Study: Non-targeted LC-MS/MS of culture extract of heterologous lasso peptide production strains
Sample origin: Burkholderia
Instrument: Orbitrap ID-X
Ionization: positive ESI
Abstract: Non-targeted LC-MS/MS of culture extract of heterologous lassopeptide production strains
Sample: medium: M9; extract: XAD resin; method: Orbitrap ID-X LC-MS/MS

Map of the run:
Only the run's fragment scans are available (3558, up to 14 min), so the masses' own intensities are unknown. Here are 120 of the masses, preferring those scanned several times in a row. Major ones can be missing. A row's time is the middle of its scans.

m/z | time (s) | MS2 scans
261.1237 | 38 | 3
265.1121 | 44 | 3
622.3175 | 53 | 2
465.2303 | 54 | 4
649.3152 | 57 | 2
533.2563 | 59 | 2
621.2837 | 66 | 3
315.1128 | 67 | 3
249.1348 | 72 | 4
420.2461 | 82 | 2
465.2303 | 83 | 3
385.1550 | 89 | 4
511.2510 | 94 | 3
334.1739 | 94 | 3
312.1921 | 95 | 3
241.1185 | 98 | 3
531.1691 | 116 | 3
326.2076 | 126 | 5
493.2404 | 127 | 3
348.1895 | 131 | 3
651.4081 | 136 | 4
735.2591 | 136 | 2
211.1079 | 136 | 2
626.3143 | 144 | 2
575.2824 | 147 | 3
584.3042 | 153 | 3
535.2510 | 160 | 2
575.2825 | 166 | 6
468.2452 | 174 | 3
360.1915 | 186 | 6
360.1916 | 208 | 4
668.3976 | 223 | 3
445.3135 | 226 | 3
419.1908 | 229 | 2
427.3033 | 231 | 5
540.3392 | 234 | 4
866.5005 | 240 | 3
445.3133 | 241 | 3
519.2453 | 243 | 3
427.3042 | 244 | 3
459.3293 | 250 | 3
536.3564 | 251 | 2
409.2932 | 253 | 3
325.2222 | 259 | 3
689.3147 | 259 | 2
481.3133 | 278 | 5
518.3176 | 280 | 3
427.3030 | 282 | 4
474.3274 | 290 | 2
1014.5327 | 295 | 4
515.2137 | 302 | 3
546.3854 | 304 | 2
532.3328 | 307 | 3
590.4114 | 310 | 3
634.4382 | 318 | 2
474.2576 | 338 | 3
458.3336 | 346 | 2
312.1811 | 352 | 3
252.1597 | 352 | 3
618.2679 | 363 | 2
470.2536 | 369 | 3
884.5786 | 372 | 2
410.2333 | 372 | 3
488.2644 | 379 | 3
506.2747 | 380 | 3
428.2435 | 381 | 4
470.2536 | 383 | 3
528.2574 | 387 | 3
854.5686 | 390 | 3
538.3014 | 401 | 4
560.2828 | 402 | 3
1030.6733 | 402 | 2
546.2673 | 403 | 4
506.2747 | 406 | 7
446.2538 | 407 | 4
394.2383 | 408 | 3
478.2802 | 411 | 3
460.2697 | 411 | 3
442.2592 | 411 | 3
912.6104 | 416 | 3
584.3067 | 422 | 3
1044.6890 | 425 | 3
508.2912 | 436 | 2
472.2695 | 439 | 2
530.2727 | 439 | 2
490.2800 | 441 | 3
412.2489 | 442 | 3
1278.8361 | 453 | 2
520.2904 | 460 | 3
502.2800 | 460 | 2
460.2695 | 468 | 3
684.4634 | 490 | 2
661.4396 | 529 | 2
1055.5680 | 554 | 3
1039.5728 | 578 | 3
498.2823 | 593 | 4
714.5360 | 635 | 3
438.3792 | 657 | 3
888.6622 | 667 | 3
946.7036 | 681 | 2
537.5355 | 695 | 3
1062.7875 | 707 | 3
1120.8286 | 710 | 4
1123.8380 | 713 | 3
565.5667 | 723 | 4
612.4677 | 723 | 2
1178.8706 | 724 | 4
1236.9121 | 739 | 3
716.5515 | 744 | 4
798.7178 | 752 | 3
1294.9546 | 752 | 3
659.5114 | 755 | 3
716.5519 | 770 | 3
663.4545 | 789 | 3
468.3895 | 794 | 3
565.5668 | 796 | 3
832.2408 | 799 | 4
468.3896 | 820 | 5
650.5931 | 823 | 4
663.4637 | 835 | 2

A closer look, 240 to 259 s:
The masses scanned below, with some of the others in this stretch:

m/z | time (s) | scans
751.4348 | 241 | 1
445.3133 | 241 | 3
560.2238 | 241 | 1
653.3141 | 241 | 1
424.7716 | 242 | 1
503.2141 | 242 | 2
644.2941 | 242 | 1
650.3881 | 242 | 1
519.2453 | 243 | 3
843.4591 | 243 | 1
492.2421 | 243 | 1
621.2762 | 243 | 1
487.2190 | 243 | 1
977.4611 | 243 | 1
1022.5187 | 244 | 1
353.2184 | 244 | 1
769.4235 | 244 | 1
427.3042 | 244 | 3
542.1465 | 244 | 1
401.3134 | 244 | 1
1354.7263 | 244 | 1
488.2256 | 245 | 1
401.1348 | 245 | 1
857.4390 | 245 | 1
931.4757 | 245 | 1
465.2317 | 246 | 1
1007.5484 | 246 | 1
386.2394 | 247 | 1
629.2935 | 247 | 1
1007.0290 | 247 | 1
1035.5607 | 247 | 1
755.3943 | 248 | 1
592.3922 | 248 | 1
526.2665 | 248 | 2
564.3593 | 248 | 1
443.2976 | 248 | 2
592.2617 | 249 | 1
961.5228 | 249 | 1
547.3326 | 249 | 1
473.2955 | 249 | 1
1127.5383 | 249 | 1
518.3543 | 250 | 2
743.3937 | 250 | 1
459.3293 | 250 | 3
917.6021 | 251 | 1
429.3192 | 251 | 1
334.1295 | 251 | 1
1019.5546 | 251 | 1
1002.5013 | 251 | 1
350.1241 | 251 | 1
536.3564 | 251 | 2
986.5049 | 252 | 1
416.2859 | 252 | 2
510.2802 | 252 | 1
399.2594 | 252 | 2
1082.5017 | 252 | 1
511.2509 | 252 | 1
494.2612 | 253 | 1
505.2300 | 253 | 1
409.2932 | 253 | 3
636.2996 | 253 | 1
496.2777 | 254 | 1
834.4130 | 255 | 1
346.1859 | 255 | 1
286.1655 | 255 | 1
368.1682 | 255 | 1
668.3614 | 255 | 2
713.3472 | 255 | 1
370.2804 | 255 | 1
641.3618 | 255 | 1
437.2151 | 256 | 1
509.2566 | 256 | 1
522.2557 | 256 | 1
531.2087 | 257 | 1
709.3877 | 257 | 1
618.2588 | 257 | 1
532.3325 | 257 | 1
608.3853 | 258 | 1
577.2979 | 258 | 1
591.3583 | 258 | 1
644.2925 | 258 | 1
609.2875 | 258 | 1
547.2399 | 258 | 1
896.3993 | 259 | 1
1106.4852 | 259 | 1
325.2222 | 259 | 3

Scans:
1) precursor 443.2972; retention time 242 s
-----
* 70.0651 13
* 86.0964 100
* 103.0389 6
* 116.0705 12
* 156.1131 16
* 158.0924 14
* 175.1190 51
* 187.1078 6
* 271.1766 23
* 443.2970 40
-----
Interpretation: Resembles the [M+H]+ spectrum of leucylleucylarginine (CC(C)CC(N)C(=O)NC(CC(C)C)C(=O)NC(CCCN=C(N)N)C(=O)O, m/z 401.2871); the precursor differs by +C2H2O. Likely C20H38N6O5, observed as [M+H]+. The scaffold is a hypothesis.
Annotated peaks:
- 443.2970 precursor
- 271.1766 C12H23N4O3+
- 187.1078 C8H15N2O3+
- 175.1190 C6H15N4O2+
- 158.0924 C6H12N3O2+
- 156.1131 C7H14N3O+
- 116.0705 C5H10NO2+
- 86.0964 C5H12N+
- 70.0651 C4H8N+

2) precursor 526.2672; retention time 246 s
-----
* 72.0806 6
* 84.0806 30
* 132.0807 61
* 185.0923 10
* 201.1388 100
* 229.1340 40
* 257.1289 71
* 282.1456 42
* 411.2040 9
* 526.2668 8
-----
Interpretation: By mass alone: 132.0807 C9H10N+, 84.0806 C5H10N+, 72.0806 C4H10N+. No confident formula. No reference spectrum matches.

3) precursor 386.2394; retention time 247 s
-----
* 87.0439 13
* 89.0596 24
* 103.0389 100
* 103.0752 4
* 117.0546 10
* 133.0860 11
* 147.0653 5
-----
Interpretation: C16H36NO9+; most likely C16H32O9 as [M+NH4]+. No structure assigned. (p = 0.98). Likely class: Carboxylic acids and derivatives.
Annotated peaks:
- 147.0653 C6H11O4+
- 117.0546 C5H9O3+
- 103.0752 C5H11O2+
- 103.0389 C4H7O3+
- 89.0596 C4H9O2+
- 87.0439 C4H7O2+
Structure candidates for C16H32O9 [M+NH4]+, most likely first:
- COCCOCCOCCOCCOCCOCCOCC(=O)OC 50%
- COCCOCCOCCOCCOCCOCCOCCC(=O)O 8%
- not listed 42%

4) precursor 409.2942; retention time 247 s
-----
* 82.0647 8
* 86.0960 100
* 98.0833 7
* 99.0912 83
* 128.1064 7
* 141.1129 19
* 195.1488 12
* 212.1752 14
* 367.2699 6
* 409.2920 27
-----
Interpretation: Level 3: related to the [M+H]+ ion of leupeptin, CC(=O)NC(CC(C)C)C(=O)NC(CC(C)C)C(=O)NC(C=O)CCCN=C(N)N, with -H2O (-18.0106 Da). That gives C20H37N6O3+. Suggests water lost: an anhydro form, or an in-source dehydration ion of the same compound. The link is tentative.
Annotated peaks:
- 409.2920 precursor
- 367.2699 C19H35N4O3+ (loss of CH2N2)
- 212.1752 C11H22N3O+
- 195.1488 C11H19N2O+
- 141.1129 C6H13N4+
- 128.1064 C7H14NO+
- 99.0912 C5H11N2+
- 86.0960 C5H12N+
- 82.0647 C5H8N+

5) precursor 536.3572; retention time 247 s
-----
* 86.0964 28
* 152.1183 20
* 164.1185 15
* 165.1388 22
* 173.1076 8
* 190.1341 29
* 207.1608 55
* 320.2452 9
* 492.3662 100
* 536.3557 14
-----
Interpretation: Neutral losses: CO2 to 492.3662. By mass alone: 173.1076 C11H13N2+, 165.1388 C10H17N2+, 164.1185 C9H14N3+, 152.1183 C8H14N3+, 86.0964 C5H12N+. No confident formula. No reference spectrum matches.

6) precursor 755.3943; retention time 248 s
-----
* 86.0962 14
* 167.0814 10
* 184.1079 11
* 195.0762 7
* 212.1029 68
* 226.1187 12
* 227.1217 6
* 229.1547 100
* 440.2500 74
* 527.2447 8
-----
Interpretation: C33H55N8O12+; most likely C33H54N8O12 as [M+H]+. No structure assigned. (p = 0.93).
Annotated peaks:
- 527.2447 C22H35N6O9+
- 229.1547 C11H21N2O3+
- 226.1187 C10H16N3O3+
- 212.1029 C9H14N3O3+
- 195.0762 C9H11N2O3+
- 184.1079 C8H14N3O2+
- 167.0814 C8H11N2O2+
- 86.0962 C5H12N+

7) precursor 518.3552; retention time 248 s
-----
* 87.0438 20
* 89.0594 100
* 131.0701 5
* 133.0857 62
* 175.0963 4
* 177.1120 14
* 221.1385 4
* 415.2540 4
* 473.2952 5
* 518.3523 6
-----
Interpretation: C23H52NO11+; most likely C23H48O11 as [M+NH4]+. No structure assigned. (p = 0.95). Likely class: Organooxygen compounds.
Annotated peaks:
- 518.3523 precursor
- 473.2952 C21H45O11+ (loss of C2H7N)
- 177.1120 C8H17O4+
- 175.0963 C8H15O4+
- 131.0701 C6H11O3+
- 89.0594 C4H9O2+
- 87.0438 C4H7O2+

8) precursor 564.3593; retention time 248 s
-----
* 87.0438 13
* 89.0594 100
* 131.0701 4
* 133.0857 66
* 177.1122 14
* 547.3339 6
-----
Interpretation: [M+NH4]+, C24H50O13, OCCOCCOCCOCCOCCOCCOCCOCCOCCOCCOCCOCCO, dodecaethylene glycol [level 2] Regioisomers cannot be ruled out by MS2. Compound class: Organooxygen compounds.
Annotated peaks:
- 177.1122 C8H17O4+ (piece *CCOCCOCCOCCO)
- 131.0701 C6H11O3+
- 89.0594 C4H9O2+ (piece *CCOCCO)
- 87.0438 C4H7O2+

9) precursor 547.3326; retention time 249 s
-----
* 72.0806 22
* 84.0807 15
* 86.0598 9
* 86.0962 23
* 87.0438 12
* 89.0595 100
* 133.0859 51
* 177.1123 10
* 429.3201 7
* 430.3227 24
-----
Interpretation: Comes out with scan 8, and the two masses fit one molecule, C24H50O13, as [M+NH4]+ there and [M+H]+ here. Going by this scan only: By mass alone: 89.0595 C4H9O2+, 87.0438 C4H7O2+, 86.0962 C5H12N+, 86.0598 C4H8NO+, 84.0807 C5H10N+, 72.0806 C4H10N+. No confident formula. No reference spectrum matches.

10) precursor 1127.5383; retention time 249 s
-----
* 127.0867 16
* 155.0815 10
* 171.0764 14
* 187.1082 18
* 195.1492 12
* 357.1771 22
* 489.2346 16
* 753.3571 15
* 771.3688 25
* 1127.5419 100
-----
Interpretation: By mass alone: 171.0764 C7H11N2O3+, 155.0815 C7H11N2O2+, 127.0867 C6H11N2O+. No confident formula. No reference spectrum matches.

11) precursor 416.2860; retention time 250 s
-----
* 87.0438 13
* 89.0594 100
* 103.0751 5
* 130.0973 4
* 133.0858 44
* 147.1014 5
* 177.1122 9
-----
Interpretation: C18H42NO9+; most likely C18H38O9 as [M+NH4]+. No structure assigned. (p = 0.97). Likely class: Organooxygen compounds.
Annotated peaks:
- 177.1122 C8H17O4+
- 147.1014 C7H15O3+
- 103.0751 C5H11O2+
- 89.0594 C4H9O2+
- 87.0438 C4H7O2+
Structure candidates for C18H38O9 [M+NH4]+, most likely first:
- CC(O)COC(C)COCCOCCOCCOCCOCCOCCO (in silico) 13%
- COCCOCCOCCOCCOCCOCCOCCOCCCO 5%
- COCCOCCOCCOCCOCCOCCOCCOCCOC 5%
- CC(CO)OCC(C)OCCOCCOCCOCCOCCOCCO (in silico) 3%
- not listed 74%

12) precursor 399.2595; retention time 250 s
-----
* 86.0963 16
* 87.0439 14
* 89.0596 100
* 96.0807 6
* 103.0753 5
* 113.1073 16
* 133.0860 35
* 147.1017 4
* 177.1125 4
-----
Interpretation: Elutes with scan 11, and together they fit one molecule, C18H38O9, as [M+NH4]+ there and [M+H]+ here. From this scan alone: By mass alone: 113.1073 C6H13N2+, 96.0807 C6H10N+, 89.0596 C4H9O2+, 87.0439 C4H7O2+, 86.0963 C5H12N+. No confident formula. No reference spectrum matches.

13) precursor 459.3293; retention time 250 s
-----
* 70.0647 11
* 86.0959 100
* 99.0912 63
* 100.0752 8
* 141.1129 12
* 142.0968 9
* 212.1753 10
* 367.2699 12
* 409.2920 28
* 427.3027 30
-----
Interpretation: Neutral losses: CH4O to 427.3027. By mass alone: 100.0752 C5H10NO+, 99.0912 C5H11N2+, 86.0959 C5H12N+, 70.0647 C4H8N+. Candidate ion formulas, none certain: C21H43N6O5+, score 0.19. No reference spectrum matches.

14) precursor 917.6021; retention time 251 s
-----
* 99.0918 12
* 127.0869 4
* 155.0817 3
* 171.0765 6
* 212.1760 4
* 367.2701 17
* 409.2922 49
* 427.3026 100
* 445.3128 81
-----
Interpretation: By mass alone: 171.0765 C7H11N2O3+, 99.0918 C5H11N2+. No confident formula. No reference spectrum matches.

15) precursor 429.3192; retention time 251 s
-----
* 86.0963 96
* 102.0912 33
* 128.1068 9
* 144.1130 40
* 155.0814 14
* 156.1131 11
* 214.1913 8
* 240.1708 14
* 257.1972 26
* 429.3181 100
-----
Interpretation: C20H41N6O4+; most likely C20H40N6O4 as [M+H]+. No structure assigned. (p = 1.00). Likely class: Carboxylic acids and derivatives.
Annotated peaks:
- 429.3181 precursor
- 257.1972 C12H25N4O2+
- 240.1708 C12H22N3O2+
- 214.1913 C11H24N3O+
- 156.1131 C7H14N3O+
- 155.0814 C7H11N2O2+
- 144.1130 C6H14N3O+
- 128.1068 C7H14NO+
- 102.0912 C5H12NO+
- 86.0963 C5H12N+
Structure candidates for C20H40N6O4 [M+H]+, most likely first:
- Acetyl-leucyl-leucyl-argininol, CC(=O)NC(CC(C)C)C(=O)NC(CC(C)C)C(=O)NC(CO)CCCNC(=N)N 19%
- Acetyl-leucyl-isoleucyl-argininol, CCC(C)C(NC(=O)C(CC(C)C)NC(C)=O)C(=O)NC(CO)CCCNC(=N)N 10%
- not listed 71%

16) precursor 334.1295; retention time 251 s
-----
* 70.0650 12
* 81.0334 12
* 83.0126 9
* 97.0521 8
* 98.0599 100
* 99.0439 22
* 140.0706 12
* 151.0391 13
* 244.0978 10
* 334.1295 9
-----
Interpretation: By mass alone: 140.0706 C7H10NO2+, 99.0439 C5H7O2+, 98.0599 C5H8NO+, 83.0126 C4H3O2+, 81.0334 C5H5O+, 70.0650 C4H8N+. No confident formula. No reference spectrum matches.

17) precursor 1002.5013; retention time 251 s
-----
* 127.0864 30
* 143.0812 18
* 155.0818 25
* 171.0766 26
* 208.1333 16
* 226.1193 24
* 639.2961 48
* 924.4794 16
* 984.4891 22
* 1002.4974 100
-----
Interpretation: Neutral losses: H2O to 984.4891. By mass alone: 171.0766 C7H11N2O3+, 155.0818 C7H11N2O2+, 143.0812 C6H11N2O2+, 127.0864 C6H11N2O+. No confident formula. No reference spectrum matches.

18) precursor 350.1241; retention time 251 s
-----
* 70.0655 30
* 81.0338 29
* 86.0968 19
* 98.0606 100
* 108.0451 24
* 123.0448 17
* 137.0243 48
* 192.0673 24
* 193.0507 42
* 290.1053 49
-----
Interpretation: By mass alone: 86.0968 C5H12N+, 81.0338 C5H5O+, 70.0655 C4H8N+. No confident formula. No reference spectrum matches.

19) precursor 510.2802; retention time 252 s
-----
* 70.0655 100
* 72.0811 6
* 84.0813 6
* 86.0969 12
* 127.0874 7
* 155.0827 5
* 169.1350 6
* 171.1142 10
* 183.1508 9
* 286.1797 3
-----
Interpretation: By mass alone: 72.0811 C4H10N+, 70.0655 C4H8N+. No confident formula. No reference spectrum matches.

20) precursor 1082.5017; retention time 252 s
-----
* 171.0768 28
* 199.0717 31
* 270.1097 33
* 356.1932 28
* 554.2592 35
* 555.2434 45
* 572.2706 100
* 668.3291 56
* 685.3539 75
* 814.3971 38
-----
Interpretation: By mass alone: 171.0768 C7H11N2O3+. No confident formula. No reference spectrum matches.

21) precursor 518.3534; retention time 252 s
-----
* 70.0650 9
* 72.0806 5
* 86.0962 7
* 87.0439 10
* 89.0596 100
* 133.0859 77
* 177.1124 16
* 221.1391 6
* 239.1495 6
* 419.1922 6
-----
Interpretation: C23H52NO11+; most likely C23H48O11 as [M+NH4]+. No structure assigned. A better scan would help confirm this. (p = 0.90).
Annotated peaks:
- 239.1495 C10H23O6+
- 221.1391 C10H21O5+
- 177.1124 C8H17O4+
- 89.0596 C4H9O2+
- 87.0439 C4H7O2+

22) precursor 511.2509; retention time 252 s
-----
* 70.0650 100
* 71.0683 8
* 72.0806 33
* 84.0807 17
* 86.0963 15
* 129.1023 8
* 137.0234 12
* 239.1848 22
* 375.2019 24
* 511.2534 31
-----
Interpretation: By mass alone: 129.1023 C6H13N2O+, 86.0963 C5H12N+, 84.0807 C5H10N+, 72.0806 C4H10N+, 70.0650 C4H8N+. Candidate ion formulas, none certain: C21H39N2O12+, score 0.18. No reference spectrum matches.

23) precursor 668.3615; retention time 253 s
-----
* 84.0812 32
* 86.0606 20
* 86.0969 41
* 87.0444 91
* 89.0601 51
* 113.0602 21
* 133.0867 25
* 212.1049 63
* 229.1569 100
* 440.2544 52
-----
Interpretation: C30H50N7O10+; most likely C30H49N7O10 as [M+H]+. No structure assigned. (p = 0.90). Likely class: Peptidomimetics. A better scan would help confirm this.
Annotated peaks:
- 440.2544 C25H34N3O4+
- 229.1569 C14H19N3+•
- 113.0602 C6H9O2+
- 89.0601 C4H9O2+
- 87.0444 C4H7O2+
- 86.0969 C5H12N+
- 86.0606 C4H8NO+
- 84.0812 C5H10N+

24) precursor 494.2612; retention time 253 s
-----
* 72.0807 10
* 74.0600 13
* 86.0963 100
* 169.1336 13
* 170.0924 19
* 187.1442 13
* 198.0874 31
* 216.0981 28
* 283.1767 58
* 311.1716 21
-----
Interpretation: Ion formula probably C23H36N5O7+. This ion alone may not settle the call. (p = 0.82).
Annotated peaks:
- 311.1716 C14H23N4O4+
- 283.1767 C13H23N4O3+
- 216.0981 C8H14N3O4+
- 198.0874 C8H12N3O3+
- 187.1442 C9H19N2O2+
- 170.0924 C7H12N3O2+
- 169.1336 C9H17N2O+
- 86.0963 C5H12N+
- 74.0600 C3H8NO+
- 72.0807 C4H10N+

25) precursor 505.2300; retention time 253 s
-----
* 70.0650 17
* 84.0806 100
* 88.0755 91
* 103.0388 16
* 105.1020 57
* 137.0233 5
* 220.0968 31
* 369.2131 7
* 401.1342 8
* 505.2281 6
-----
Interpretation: C24H33N4O8+; most likely C24H32N4O8 as [M+H]+. No structure assigned. (p = 0.98).
Annotated peaks:
- 505.2281 precursor
- 401.1342 C20H21N2O7+
- 369.2131 C17H29N4O5+
- 220.0968 C12H14NO3+
- 137.0233 C7H5O3+
- 105.1020 C4H13N2O+
- 103.0388 C4H7O3+
- 88.0755 C4H10NO+
- 84.0806 C5H10N+
- 70.0650 C4H8N+

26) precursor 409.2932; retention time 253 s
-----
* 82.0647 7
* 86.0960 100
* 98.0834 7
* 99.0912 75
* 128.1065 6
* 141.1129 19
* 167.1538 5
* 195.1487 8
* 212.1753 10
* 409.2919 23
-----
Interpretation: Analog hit: leupeptin | CC(=O)NC(CC(C)C)C(=O)NC(CC(C)C)C(=O)NC(C=O)CCCN=C(N)N | [M+H]+ | delta -18.0106 | -H2O. That gives C20H37N6O3+. Suggests water lost: an anhydro form, or an in-source dehydration ion of the same compound. The formula is firmer than the structure.
Annotated peaks:
- 409.2919 precursor
- 212.1753 C11H22N3O+
- 195.1487 C11H19N2O+
- 167.1538 C10H19N2+
- 141.1129 C6H13N4+
- 128.1065 C7H14NO+
- 99.0912 C5H11N2+
- 86.0960 C5H12N+
- 82.0647 C5H8N+

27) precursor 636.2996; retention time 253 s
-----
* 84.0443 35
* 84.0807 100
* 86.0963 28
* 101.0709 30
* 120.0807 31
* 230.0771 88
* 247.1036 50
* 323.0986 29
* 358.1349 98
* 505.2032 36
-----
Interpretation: C28H42N7O10+; most likely C28H41N7O10 as [M+H]+. No structure assigned. (p = 0.99).
Annotated peaks:
- 505.2032 C22H29N6O8+
- 358.1349 C13H20N5O7+
- 323.0986 C13H15N4O6+
- 247.1036 C8H15N4O5+
- 230.0771 C8H12N3O5+
- 120.0807 C8H10N+
- 101.0709 C4H9N2O+
- 86.0963 C5H12N+
- 84.0807 C5H10N+
- 84.0443 C4H6NO+

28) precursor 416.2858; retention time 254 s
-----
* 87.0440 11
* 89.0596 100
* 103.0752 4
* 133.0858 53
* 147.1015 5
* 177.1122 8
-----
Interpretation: C18H42NO9+; most likely C18H38O9 as [M+NH4]+. No structure assigned. (p = 0.98).
Annotated peaks:
- 177.1122 C8H17O4+
- 147.1015 C7H15O3+
- 103.0752 C5H11O2+
- 89.0596 C4H9O2+
- 87.0440 C4H7O2+
Structure candidates for C18H38O9 [M+NH4]+, most likely first:
- CC(O)COC(C)COCCOCCOCCOCCOCCOCCO (in silico) 13%
- COCCOCCOCCOCCOCCOCCOCCOCCCO 5%
- COCCOCCOCCOCCOCCOCCOCCOCCOC 5%
- CC(CO)OCC(C)OCCOCCOCCOCCOCCOCCO (in silico) 3%
- not listed 74%

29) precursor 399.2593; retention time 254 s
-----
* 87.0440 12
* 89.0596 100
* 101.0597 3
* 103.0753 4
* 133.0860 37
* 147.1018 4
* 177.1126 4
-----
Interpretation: Elutes with scan 11, and together they fit one molecule, C18H38O9, as [M+NH4]+ there and [M+H]+ here. That would make the ion C18H39O9+.
Annotated peaks:
- 177.1126 C8H17O4+
- 147.1018 C7H15O3+
- 89.0596 C4H9O2+
- 87.0440 C4H7O2+

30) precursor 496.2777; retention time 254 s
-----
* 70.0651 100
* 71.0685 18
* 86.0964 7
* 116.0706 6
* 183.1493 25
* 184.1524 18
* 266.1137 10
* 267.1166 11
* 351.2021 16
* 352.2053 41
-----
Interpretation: C23H38N5O7+; most likely C23H37N5O7 as [M+H]+. No structure assigned. (p = 0.92). Likely class: Polypeptides.
Annotated peaks:
- 351.2021 C17H27N4O4+
- 266.1137 C12H16N3O4+
- 183.1493 C10H19N2O+
- 116.0706 C5H10NO2+
- 86.0964 C5H12N+
- 70.0651 C4H8N+

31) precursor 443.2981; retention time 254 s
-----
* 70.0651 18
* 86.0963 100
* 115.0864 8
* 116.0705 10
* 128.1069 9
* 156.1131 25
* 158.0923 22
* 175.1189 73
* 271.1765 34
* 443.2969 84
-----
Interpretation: C20H39N6O5+; most likely C20H38N6O5 as [M+H]+. No structure assigned. (p = 0.98).
Annotated peaks:
- 443.2969 precursor
- 271.1765 C12H23N4O3+
- 175.1189 C6H15N4O2+
- 158.0923 C6H12N3O2+
- 156.1131 C7H14N3O+
- 128.1069 C7H14NO+
- 116.0705 C5H10NO2+
- 115.0864 C5H11N2O+
- 86.0963 C5H12N+
- 70.0651 C4H8N+

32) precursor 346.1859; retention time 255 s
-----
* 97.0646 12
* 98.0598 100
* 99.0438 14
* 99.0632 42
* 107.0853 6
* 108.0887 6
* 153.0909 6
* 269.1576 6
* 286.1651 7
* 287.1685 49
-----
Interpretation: C16H28NO7+; most likely C16H27NO7 as [M+H]+. No structure assigned. A better scan would help confirm this. (p = 0.77).
Annotated peaks:
- 286.1651 C14H24NO5+ (loss of C2H4O2)
- 153.0909 C9H13O2+
- 107.0853 C8H11+
- 99.0438 C5H7O2+
- 98.0598 C5H8NO+
- 97.0646 C6H9O+

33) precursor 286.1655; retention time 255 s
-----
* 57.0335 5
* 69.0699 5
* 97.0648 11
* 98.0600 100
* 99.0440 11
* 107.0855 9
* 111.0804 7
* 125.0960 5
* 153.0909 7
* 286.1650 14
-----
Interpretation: The ion is C14H24NO5+. (p = 0.98).
Annotated peaks:
- 286.1650 precursor
- 153.0909 C9H13O2+
- 125.0960 C8H13O+
- 111.0804 C7H11O+
- 107.0855 C8H11+
- 99.0440 C5H7O2+
- 98.0600 C5H8NO+
- 97.0648 C6H9O+
- 69.0699 C5H9+
- 57.0335 C3H5O+

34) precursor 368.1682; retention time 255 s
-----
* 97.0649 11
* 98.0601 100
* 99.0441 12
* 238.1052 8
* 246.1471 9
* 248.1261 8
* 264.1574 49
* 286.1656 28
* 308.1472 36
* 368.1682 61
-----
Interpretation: Appears at about the same time as scan 32, and together they fit one molecule, C16H27NO7, as [M+H]+ there and [M+Na]+ here. So this ion is probably C16H27NNaO7+.
Annotated peaks:
- 368.1682 precursor
- 308.1472 C14H23NNaO5+ (loss of C2H4O2)
- 286.1656 C14H24NO5+ (loss of C2H3NaO2)
- 264.1574 C13H23NNaO3+
- 248.1261 C12H19NNaO3+
- 246.1471 C13H21NNaO2+
- 238.1052 C10H17NNaO4+
- 99.0441 C5H7O2+
- 98.0601 C5H8NO+
- 97.0649 C6H9O+

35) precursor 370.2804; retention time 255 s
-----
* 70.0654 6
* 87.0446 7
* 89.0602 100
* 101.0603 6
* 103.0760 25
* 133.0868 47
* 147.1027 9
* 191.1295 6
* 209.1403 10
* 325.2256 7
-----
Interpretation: C17H40NO7+; most likely C17H36O7 as [M+NH4]+. No structure assigned. (p = 0.77).
Annotated peaks:
- 103.0760 C5H11O2+
- 101.0603 C5H9O2+
- 89.0602 C4H9O2+
- 87.0446 C4H7O2+

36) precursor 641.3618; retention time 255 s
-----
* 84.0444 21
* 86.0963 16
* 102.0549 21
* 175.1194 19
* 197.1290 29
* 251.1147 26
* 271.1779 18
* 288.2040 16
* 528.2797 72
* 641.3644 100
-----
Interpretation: By mass alone: 102.0549 C4H8NO2+, 86.0963 C5H12N+, 84.0444 C4H6NO+. No confident formula. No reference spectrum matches.

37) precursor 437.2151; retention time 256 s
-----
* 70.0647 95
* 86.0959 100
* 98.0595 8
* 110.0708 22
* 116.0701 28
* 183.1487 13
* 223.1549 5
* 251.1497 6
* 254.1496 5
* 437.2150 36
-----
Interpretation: Elutes with scan 11, and the two masses fit one molecule, C18H38O9, as [M+NH4]+ there and [M+K]+ here. From this scan alone: By mass alone: 116.0701 C5H10NO2+, 110.0708 C5H8N3+, 98.0595 C5H8NO+, 86.0959 C5H12N+, 70.0647 C4H8N+. Candidate ion formulas, none certain: C19H29N6O6+, score 0.09. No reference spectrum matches.

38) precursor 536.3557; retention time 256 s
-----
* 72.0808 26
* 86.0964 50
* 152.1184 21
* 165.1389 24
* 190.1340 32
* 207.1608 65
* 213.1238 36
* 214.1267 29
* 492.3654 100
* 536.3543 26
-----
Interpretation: Ion formula probably C23H52NO12+. What was isolated is the M+2 isotope of that ion.

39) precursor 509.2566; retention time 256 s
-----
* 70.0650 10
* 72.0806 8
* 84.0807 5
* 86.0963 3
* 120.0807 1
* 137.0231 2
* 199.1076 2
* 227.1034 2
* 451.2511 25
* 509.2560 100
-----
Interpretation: By mass alone: 120.0807 C8H10N+, 86.0963 C5H12N+, 84.0807 C5H10N+, 72.0806 C4H10N+, 70.0650 C4H8N+. No confident formula. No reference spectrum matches.

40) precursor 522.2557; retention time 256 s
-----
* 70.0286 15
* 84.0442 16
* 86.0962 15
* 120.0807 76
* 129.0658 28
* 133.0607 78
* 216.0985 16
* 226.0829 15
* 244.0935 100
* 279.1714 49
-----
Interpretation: Ion formula probably C24H36N5O8+. This ion alone may not settle the call. (p = 0.80).
Annotated peaks:
- 244.0935 C9H14N3O5+
- 226.0829 C9H12N3O4+
- 216.0985 C8H14N3O4+
- 133.0607 C4H9N2O3+
- 129.0658 C5H9N2O2+
- 120.0807 C8H10N+
- 86.0962 C5H12N+
- 84.0442 C4H6NO+
- 70.0286 C3H4NO+

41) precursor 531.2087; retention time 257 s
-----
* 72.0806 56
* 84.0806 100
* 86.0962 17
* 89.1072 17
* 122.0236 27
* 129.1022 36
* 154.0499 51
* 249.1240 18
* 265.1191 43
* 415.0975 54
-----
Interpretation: By mass alone: 154.0499 C7H8NO3+, 129.1022 C6H13N2O+, 89.1072 C4H13N2+, 86.0962 C5H12N+, 84.0806 C5H10N+, 72.0806 C4H10N+. No confident formula. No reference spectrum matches.

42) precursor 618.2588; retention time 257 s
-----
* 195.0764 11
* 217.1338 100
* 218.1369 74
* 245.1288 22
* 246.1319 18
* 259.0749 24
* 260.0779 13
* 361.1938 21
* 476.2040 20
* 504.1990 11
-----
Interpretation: C29H40N5O8S+; most likely C29H39N5O8S as [M+H]+. No structure assigned. (p = 0.90). Likely class: Polypeptides. A better scan would help confirm this.
Annotated peaks:
- 504.1990 C27H28N4O6+•
- 476.2040 C26H28N4O5+•
- 260.0779 C11H10N5O3+
- 245.1288 C14H17N2O2+
- 217.1338 C13H17N2O+
- 195.0764 C9H11N2O3+
Structure candidates for C29H39N5O8S [M+H]+, most likely first:
- CS(=O)CCC(NC(=O)C1CCC(=O)N1)C(=O)N1CCCC1C(=O)NC(Cc1ccccc1)C(=O)N1CCCC1C(=O)O (in silico) 10%
- not listed 90%

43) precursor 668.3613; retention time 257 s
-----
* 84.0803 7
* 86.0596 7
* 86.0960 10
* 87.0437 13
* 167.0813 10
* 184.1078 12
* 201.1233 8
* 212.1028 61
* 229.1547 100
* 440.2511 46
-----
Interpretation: C30H50N7O10+; most likely C30H49N7O10 as [M+H]+. No structure assigned. (p = 0.93).
Annotated peaks:
- 229.1547 C11H21N2O3+
- 212.1028 C9H14N3O3+
- 201.1233 C9H17N2O3+
- 184.1078 C8H14N3O2+
- 167.0813 C8H11N2O2+
- 87.0437 C4H7O2+
- 86.0960 C5H12N+
- 86.0596 C4H8NO+
- 84.0803 C5H10N+

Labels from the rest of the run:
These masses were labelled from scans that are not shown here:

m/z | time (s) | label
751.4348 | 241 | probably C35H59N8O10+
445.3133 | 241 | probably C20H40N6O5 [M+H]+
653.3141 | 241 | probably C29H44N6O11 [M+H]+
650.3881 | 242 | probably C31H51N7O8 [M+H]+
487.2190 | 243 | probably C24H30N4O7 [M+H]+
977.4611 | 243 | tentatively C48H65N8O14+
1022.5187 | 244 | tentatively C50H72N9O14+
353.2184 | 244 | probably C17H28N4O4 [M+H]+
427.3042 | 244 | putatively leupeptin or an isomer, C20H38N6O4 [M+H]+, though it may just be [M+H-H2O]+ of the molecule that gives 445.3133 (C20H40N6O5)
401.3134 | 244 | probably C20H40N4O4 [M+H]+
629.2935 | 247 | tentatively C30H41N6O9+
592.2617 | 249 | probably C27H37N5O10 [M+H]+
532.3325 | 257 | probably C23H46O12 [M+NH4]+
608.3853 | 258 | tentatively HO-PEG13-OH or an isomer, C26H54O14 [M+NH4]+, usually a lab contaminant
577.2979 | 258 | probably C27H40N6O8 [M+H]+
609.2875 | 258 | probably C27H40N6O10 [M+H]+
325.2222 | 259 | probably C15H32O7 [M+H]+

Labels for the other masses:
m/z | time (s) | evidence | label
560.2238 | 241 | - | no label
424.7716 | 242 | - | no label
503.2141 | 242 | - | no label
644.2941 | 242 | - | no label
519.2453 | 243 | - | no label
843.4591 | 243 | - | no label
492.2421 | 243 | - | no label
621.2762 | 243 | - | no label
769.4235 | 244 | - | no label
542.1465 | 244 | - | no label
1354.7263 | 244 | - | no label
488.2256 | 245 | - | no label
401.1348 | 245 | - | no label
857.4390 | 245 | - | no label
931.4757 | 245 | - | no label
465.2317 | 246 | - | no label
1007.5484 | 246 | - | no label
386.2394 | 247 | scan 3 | probably C16H32O9 [M+NH4]+, in a PEG-type series, so probably a contaminant
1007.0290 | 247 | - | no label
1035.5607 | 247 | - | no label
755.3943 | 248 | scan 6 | probably C33H54N8O12 [M+H]+
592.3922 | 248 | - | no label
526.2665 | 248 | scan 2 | no label
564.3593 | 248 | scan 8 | putatively dodecaethylene glycol, C24H50O13 [M+NH4]+, usually a lab contaminant
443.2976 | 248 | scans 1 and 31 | probably C20H38N6O5 [M+H]+
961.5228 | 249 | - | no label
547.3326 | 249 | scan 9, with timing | probably [M+H]+ of the molecule that gives 564.3593 (putatively dodecaethylene glycol), usually a lab contaminant
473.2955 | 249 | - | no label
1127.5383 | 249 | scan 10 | no label
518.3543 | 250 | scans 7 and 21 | probably C23H48O11 [M+NH4]+
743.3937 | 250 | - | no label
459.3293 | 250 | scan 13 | no label
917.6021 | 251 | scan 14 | no label
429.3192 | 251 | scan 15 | probably C20H40N6O4 [M+H]+
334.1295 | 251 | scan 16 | no label
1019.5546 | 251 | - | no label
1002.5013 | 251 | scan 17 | no label
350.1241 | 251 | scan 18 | no label
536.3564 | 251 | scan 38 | perhaps an isotope peak of C23H52NO12+
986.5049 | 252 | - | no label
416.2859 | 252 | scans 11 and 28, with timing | probably [M+NH4]+ of the molecule that gives 399.2594 (C18H38O9), in a PEG-type series, so probably a contaminant
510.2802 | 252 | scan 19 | no label
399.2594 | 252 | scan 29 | probably C18H38O9 [M+H]+, in a PEG-type series, so probably a contaminant
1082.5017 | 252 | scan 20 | no label
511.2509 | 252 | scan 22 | no label
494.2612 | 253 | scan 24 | tentatively C23H36N5O7+
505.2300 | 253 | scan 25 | probably C24H32N4O8 [M+H]+
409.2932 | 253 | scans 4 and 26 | C20H37N6O3+
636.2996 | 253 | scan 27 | probably C28H41N7O10 [M+H]+
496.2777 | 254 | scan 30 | probably C23H37N5O7 [M+H]+
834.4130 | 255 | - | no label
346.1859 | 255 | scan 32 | probably C16H27NO7 [M+H]+
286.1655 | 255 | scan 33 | C14H24NO5+
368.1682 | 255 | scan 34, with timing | probably [M+Na]+ of the molecule that gives 346.1859 (C16H27NO7)
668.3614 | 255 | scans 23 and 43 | probably C30H49N7O10 [M+H]+
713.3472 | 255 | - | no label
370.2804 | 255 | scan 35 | probably C17H36O7 [M+NH4]+
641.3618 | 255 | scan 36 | no label
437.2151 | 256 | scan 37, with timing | probably [M+K]+ of the molecule that gives 399.2594 (C18H38O9), in a PEG-type series, so probably a contaminant
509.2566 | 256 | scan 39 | no label
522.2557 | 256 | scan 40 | tentatively C24H36N5O8+
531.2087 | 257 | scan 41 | no label
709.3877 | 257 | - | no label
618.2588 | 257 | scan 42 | probably C29H39N5O8S [M+H]+
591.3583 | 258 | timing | probably [M+H]+ of the molecule that gives 608.3853 (tentatively HO-PEG13-OH or an isomer), usually a lab contaminant
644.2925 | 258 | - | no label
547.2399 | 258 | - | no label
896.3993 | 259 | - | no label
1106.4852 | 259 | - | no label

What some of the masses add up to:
- At 248 s, 2 masses probably come from one molecule, putatively dodecaethylene glycol (C24H50O13), usually a lab contaminant: 564.3593 [M+NH4]+ and 547.3326 [M+H]+.
- At 252 s, 3 masses probably come from one molecule, C18H38O9, in a PEG-type series, so probably a contaminant: 399.2594 [M+H]+, 416.2859 [M+NH4]+ and 437.2151 [M+K]+.
- At 255 s, 2 masses probably come from one molecule, C16H27NO7: 346.1859 [M+H]+ and 368.1682 [M+Na]+.
- At 258 s, 2 masses probably come from one molecule, tentatively HO-PEG13-OH or an isomer (C26H54O14), usually a lab contaminant: 608.3853 [M+NH4]+ and 591.3583 [M+H]+.